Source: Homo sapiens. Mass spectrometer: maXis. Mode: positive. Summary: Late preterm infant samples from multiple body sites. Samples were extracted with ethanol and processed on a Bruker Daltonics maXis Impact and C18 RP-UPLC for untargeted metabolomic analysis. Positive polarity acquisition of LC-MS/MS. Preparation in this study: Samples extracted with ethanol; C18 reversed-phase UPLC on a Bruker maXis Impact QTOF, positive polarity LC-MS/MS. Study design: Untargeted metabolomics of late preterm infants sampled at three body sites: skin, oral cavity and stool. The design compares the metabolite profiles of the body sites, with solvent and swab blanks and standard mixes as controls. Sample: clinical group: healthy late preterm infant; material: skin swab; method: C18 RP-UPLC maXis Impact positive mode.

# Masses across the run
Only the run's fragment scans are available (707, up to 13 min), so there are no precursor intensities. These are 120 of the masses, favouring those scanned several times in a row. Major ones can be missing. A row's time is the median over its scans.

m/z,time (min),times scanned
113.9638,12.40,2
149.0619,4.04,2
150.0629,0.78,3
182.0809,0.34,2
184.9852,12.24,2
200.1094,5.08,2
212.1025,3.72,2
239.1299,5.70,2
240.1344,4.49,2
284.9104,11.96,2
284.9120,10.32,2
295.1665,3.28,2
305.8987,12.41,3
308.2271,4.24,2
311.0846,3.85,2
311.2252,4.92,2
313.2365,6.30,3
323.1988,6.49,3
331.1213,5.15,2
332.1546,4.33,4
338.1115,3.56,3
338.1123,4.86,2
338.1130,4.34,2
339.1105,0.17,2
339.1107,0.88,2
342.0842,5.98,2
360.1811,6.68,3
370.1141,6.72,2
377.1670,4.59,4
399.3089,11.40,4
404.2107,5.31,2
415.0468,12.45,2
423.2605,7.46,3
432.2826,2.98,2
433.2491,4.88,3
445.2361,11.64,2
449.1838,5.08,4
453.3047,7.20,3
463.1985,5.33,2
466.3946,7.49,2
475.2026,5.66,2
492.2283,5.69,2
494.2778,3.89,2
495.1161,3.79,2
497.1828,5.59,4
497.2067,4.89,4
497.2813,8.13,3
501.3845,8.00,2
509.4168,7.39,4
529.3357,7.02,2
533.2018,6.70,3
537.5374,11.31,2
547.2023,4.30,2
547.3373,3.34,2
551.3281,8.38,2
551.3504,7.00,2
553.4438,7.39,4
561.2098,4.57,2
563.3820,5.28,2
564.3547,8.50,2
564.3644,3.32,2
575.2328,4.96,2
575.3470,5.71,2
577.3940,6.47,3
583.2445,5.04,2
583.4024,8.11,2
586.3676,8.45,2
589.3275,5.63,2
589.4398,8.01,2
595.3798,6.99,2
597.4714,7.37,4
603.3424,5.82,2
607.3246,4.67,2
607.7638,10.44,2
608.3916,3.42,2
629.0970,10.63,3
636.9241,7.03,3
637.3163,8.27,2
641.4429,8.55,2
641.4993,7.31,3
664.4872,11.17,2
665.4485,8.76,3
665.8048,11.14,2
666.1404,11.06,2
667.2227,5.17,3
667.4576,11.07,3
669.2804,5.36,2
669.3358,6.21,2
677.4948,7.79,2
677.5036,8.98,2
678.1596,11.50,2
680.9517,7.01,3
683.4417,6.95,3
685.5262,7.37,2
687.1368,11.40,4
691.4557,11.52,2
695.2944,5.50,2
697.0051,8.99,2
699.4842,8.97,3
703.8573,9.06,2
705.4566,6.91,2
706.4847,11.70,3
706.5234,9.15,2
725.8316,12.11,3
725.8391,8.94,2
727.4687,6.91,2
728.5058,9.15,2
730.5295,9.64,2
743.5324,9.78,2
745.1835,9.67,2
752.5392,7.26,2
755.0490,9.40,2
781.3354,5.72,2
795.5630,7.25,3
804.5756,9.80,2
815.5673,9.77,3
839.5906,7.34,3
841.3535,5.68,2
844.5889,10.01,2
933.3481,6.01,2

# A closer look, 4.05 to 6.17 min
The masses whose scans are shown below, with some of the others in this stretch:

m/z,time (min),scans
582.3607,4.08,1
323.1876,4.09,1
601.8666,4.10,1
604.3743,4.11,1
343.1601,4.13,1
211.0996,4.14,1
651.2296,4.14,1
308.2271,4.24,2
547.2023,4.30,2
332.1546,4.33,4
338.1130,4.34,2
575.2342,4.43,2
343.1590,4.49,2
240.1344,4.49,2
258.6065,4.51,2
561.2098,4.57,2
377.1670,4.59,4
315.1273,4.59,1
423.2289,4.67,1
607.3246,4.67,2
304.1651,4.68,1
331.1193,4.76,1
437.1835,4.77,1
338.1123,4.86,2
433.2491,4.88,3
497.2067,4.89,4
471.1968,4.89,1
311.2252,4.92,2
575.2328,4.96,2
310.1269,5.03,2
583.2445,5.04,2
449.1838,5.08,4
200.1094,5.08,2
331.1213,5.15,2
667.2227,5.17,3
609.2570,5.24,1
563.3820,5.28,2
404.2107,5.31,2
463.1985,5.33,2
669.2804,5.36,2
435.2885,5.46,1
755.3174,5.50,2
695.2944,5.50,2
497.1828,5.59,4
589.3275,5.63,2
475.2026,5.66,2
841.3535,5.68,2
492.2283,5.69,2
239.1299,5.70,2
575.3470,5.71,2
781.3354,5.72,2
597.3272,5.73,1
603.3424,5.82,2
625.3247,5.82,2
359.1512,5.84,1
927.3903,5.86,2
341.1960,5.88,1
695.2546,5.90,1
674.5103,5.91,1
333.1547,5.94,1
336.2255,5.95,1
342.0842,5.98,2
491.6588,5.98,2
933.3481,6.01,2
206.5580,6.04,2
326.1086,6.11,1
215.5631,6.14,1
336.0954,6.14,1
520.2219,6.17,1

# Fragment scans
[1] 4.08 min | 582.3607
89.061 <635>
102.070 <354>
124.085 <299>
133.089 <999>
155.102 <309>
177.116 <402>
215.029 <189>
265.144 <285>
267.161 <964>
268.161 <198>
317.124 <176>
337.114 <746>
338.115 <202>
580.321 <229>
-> Tentative composition C38H48NO4+. Another ion of the same compound would help confirm this. (p = 0.67).
Peaks:
265.144 = C15H21O4+
267.161 = C15H23O4+

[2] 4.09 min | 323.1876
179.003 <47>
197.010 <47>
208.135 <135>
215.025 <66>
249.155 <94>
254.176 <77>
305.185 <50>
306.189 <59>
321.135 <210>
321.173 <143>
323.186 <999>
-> Tentative composition C18H27O5+. A better scan would help confirm this.

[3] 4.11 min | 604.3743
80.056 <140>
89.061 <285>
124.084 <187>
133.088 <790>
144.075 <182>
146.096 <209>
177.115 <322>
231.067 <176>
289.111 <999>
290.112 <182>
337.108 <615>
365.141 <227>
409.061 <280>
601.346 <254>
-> Small ions: 144.075 C5H10N3O2+, 89.061 C4H9O2+. Formula: undetermined. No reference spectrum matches.

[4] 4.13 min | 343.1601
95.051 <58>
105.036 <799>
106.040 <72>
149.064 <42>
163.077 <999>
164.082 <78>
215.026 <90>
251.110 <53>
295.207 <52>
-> Tentative composition C18H20FN4O2+. A better scan would help confirm this. (p = 0.69).
Peaks:
105.036 = C4H6FO2+
163.077 = C10H11O2+

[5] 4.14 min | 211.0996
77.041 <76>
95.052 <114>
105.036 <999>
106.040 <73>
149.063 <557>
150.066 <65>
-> Formula candidates: C8H19O4S+, score 0.29. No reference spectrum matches.

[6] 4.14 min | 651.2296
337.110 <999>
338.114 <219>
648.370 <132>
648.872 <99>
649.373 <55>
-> Formula candidates: C31H39O15+, score 0.32. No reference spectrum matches.

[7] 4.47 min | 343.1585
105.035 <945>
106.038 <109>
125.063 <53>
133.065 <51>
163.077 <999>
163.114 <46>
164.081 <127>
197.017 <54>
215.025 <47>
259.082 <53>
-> [M+H]+ of C20H22O5; best candidate, uncertain: Di(propylene glycol) dibenzoate, CC(COCC(C)OC(=O)c1ccccc1)OC(=O)c1ccccc1. (p = 0.60).
Peaks:
105.035 = C7H5O+
133.065 = C9H9O+
163.077 = C10H11O2+
163.114 = C11H15O+
Ranked candidates for C20H22O5 [M+H]+:
Di(propylene glycol) dibenzoate, CC(COCC(C)OC(=O)c1ccccc1)OC(=O)c1ccccc1, p=0.60
2-(2-benzoyloxypropoxy)propyl benzoate, CC(COC(=O)c1ccccc1)OCC(C)OC(=O)c1ccccc1, p=0.11
3-(3-benzoyloxypropoxy)propyl benzoate, O=C(OCCCOCCCOC(=O)c1ccccc1)c1ccccc1, p=0.10
2-(1-benzoyloxypropan-2-yloxy)propyl benzoate, CC(COC(=O)c1ccccc1)OC(C)COC(=O)c1ccccc1, p=0.09
other, p=0.10

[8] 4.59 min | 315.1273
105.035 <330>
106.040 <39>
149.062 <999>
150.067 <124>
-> Likely Diethylene glycol dibenzoate, O=C(OCCOCCOC(=O)c1ccccc1)c1ccccc1 or a close isomer (C18H18O5, [M+H]+). (p = 0.89).
Peaks:
105.035 = C7H5O+
149.062 = C9H9O2+
Ranked candidates for C18H18O5 [M+H]+:
Diethylene glycol dibenzoate, O=C(OCCOCCOC(=O)c1ccccc1)c1ccccc1, p=0.48
other, p=0.52

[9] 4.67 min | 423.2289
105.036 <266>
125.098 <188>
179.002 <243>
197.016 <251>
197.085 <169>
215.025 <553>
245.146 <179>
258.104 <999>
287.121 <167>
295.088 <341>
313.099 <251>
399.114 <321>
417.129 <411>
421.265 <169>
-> Formula: undetermined. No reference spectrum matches.

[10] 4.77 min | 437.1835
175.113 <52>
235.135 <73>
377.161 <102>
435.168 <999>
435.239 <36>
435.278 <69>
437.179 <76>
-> Tentative composition C20H30NaO9+. A better scan would help confirm this. Much of the strong signal is not assigned to this ion.

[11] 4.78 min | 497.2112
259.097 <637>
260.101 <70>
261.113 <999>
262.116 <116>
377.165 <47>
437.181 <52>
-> Formula candidates: C27H33N2O5S+, score 0.13. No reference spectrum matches.

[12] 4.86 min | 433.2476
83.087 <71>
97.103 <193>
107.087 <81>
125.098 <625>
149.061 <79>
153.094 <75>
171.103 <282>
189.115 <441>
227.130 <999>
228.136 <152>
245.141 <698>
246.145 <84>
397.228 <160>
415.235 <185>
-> Reads as magnesium adduct ion (MgC18H39N3O5S+). (p = 0.54)

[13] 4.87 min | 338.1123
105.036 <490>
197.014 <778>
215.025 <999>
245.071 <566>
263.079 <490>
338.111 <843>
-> Tentative composition C18H18NaO5+. What was isolated is the M+1 isotope of that ion.

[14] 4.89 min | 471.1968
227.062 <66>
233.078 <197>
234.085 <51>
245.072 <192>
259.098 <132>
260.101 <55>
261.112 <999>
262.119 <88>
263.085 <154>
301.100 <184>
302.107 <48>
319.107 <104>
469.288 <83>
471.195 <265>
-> Ion C24H32NaO8+, likely [M+Na]+ of C24H32O8; structure open. A better scan would help confirm this. (p = 0.76).
Peaks:
233.078 = C11H14NaO4+
471.195 = C24H32NaO8+ precursor

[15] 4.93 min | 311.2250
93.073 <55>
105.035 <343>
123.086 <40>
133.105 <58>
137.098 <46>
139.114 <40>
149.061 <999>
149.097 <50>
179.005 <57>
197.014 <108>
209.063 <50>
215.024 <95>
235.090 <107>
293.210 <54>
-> Composition C18H31O4+; not identified further. A better scan would help confirm this. (p = 0.93).
Peaks:
105.035 = C7H5O+
137.098 = C9H13O+
149.061 = C9H9O2+
149.097 = C10H13O+
293.210 = C18H29O3+ loss of H2O

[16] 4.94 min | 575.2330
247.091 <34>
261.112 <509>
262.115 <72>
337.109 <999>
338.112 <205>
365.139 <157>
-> Tentative composition C31H36NaO9+. (p = 0.60)

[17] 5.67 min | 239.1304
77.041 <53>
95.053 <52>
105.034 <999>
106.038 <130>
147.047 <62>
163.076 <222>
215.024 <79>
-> Ion C13H19O4+, likely [M+H]+ of C13H18O4; structure open. A better scan would help confirm this. (p = 0.77).
Peaks:
77.041 = C6H5+
105.034 = C7H5O+
163.076 = C10H11O2+ loss of C3H8O2
Ranked candidates for C13H18O4 [M+H]+:
1-(2-hydroxypropoxy)propan-2-yl benzoate, CC(O)COCC(C)OC(=O)c1ccccc1, p=0.09
3-(3-hydroxypropoxy)propyl benzoate, O=C(OCCCOCCCO)c1ccccc1, p=0.07
2-(2-hydroxypropoxy)propyl benzoate, CC(O)COC(C)COC(=O)c1ccccc1, p=0.05
1-(1-hydroxypropan-2-yloxy)propan-2-yl benzoate, CC(CO)OCC(C)OC(=O)c1ccccc1, p=0.04
2-(1-hydroxypropan-2-yloxy)propyl benzoate, CC(CO)OC(C)COC(=O)c1ccccc1, p=0.03
other, p=0.72

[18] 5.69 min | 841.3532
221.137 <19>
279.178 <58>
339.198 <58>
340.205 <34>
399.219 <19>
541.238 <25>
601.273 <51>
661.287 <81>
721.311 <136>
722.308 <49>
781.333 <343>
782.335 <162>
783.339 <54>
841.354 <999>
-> Precursor loses C2H4O2 to 781.333, C6H12O6 to 661.287. Formula: undetermined. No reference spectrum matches.

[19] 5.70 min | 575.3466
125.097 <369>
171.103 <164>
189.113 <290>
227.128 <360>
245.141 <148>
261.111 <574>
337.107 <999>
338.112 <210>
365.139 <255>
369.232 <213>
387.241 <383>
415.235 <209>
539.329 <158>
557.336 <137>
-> Tentative composition C29H51O11+. A better scan would help confirm this. (p = 0.69).
Peaks:
125.097 = C8H13O+
171.103 = C9H15O3+
189.113 = C9H17O4+
227.128 = C12H19O4+
245.141 = C12H21O5+
261.111 = C15H17O4+
387.241 = C20H35O7+
415.235 = C21H35O8+
539.329 = C29H47O9+ loss of 2 H2O
557.336 = C29H49O10+ loss of H2O

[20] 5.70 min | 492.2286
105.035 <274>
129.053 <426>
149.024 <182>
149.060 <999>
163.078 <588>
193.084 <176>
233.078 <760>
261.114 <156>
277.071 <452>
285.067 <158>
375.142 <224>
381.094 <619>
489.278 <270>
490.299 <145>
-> Tentative composition C25H34NO9+. Another ion of the same compound would help confirm this.

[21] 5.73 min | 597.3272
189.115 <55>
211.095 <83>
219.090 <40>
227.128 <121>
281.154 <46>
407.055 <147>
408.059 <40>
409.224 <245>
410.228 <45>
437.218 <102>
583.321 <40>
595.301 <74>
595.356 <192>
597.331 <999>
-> Tentative composition C29H50NaO11+.

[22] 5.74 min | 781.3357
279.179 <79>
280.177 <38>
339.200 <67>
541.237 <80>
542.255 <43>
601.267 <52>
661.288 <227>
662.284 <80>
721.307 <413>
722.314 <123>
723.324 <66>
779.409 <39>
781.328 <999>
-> Ion C36H54NaO17+, likely [M+Na]+ of C36H54O17; structure open. (p = 0.85).
Peaks:
279.179 = C13H27O6+
721.307 = C34H50NaO15+ loss of C2H4O2
781.328 = C36H54NaO17+ precursor

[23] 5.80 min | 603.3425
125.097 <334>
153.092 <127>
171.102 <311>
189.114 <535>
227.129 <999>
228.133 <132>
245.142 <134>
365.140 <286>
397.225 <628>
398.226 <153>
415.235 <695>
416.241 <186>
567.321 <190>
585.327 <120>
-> Tentative composition C30H51O12+.
Peaks:
125.097 = C8H13O+
153.092 = C9H13O2+
171.102 = C9H15O3+
189.114 = C9H17O4+
227.129 = C12H19O4+
245.142 = C12H21O5+
397.225 = C21H33O7+
415.235 = C21H35O8+
567.321 = C30H47O10+ loss of 2 H2O
585.327 = C30H49O11+ loss of H2O

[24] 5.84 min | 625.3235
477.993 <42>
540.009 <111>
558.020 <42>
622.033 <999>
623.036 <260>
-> Tentative composition C30H50NaO12+. A better scan would help confirm this. Much of the strong signal is not assigned to this ion.

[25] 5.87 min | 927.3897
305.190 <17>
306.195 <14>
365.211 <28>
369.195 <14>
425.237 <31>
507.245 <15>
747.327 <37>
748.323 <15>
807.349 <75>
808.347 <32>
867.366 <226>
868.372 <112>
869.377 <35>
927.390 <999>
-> Precursor loses C2H4O2 to 867.366, C6H12O6 to 747.327. Formula: undetermined. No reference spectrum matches.

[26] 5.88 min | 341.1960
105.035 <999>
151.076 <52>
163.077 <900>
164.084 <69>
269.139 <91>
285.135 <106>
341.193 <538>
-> Precursor loses C4H8 to 285.135. Formula candidates: C18H29O6+, score 0.69. Top candidate: [M+H]+ of C18H28O6. Assuming C18H29O6+: assigned product ions: 285.135 C14H21O6+, 269.139 C14H21O5+, 163.077 C10H11O2+, 151.076 C9H11O2+, 105.035 C7H5O+. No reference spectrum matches.

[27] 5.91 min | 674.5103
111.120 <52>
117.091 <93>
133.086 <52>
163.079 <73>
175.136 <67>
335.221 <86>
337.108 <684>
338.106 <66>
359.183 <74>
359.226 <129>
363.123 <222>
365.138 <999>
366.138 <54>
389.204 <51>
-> Tentative composition C33H72NO12+.

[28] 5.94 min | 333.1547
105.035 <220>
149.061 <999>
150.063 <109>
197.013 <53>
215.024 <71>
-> [M+NH4]+ of C18H18O5; best candidate, uncertain: Diethylene glycol dibenzoate, O=C(OCCOCCOC(=O)c1ccccc1)c1ccccc1. What was isolated is the M+1 isotope of that ion. (p = 0.50)

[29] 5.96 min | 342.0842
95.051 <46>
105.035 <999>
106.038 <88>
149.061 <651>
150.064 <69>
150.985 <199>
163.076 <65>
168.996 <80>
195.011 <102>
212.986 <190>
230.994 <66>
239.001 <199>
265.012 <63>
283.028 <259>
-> Formula candidates: C13H17N3O6P+, score 0.16. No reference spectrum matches.

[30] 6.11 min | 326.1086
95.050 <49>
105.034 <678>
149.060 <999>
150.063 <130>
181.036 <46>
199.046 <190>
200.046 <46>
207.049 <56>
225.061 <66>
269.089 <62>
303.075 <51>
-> Formula: undetermined. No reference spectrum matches.

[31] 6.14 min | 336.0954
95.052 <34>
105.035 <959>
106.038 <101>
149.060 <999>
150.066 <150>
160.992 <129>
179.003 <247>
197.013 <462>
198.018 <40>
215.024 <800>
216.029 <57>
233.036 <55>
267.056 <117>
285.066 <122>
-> Reads as calcium adduct ion (CaC11H22NO8+). (p = 0.53)

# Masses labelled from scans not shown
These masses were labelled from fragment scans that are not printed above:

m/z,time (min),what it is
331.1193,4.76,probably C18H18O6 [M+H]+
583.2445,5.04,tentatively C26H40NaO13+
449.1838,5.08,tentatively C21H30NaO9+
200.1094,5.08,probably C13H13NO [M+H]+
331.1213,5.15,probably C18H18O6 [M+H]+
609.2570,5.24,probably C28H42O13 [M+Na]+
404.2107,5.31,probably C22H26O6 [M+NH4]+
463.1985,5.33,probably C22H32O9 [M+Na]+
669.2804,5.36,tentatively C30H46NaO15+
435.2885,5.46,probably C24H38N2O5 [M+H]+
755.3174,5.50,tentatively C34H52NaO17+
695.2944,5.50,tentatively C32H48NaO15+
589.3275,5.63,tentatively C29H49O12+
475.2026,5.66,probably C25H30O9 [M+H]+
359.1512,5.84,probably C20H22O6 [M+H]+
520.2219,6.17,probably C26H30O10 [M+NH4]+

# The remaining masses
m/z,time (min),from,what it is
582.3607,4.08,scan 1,tentatively C38H48NO4+
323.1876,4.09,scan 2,tentatively C18H27O5+
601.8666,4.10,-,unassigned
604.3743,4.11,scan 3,unassigned
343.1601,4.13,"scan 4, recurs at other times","tentatively C18H20FN4O2+ (perhaps background, or a peak's tail)"
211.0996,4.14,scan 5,unassigned
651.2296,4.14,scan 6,unassigned
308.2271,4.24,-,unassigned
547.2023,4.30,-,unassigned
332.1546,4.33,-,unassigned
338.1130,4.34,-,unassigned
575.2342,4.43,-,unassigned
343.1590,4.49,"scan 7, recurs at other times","tentatively Di(propylene glycol) dibenzoate, C20H22O5 [M+H]+, usually a lab contaminant (perhaps background, or a peak's tail)"
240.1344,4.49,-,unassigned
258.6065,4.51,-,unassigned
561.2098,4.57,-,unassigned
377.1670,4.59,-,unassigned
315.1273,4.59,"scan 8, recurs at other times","likely Diethylene glycol dibenzoate or an isomer, C18H18O5 [M+H]+, usually a lab contaminant (perhaps background, or a peak's tail)"
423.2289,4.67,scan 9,unassigned
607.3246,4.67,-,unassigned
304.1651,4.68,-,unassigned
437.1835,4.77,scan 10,tentatively C20H30NaO9+ (the spectrum may be mixed)
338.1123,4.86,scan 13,perhaps an isotope peak of C18H18NaO5+
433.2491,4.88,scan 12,probably a magnesium adduct ion
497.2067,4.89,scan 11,unassigned
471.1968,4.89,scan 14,probably C24H32O8 [M+Na]+
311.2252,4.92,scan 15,probably C18H31O4+
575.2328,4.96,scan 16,tentatively C31H36NaO9+
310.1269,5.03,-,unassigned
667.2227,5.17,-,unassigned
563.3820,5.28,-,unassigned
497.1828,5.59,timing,probably [M+Na]+ of the molecule that gives 475.2026 (C25H30O9)
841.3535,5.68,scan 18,unassigned
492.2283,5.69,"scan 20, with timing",probably [M+NH4]+ of the molecule that gives 475.2026 (C25H30O9)
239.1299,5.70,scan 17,probably C13H18O4 [M+H]+
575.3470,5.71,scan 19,tentatively C29H51O11+
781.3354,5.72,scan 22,probably C36H54O17 [M+Na]+
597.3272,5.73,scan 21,tentatively C29H50NaO11+
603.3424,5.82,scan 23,tentatively C30H51O12+
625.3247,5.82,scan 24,tentatively C30H50NaO12+ (the spectrum may be mixed)
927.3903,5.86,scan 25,unassigned
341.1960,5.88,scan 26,unassigned
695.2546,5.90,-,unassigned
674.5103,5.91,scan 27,tentatively C33H72NO12+
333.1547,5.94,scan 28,perhaps an isotope peak of C18H22NO5+
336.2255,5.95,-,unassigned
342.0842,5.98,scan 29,unassigned
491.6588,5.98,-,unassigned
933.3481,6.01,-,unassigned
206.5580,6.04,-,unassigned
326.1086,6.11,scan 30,unassigned
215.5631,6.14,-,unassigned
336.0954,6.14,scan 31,probably a calcium adduct ion

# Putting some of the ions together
- At 5.66 min, 3 masses probably come from one molecule, C25H30O9: 475.2026 [M+H]+, 497.1828 [M+Na]+ and 492.2283 [M+NH4]+.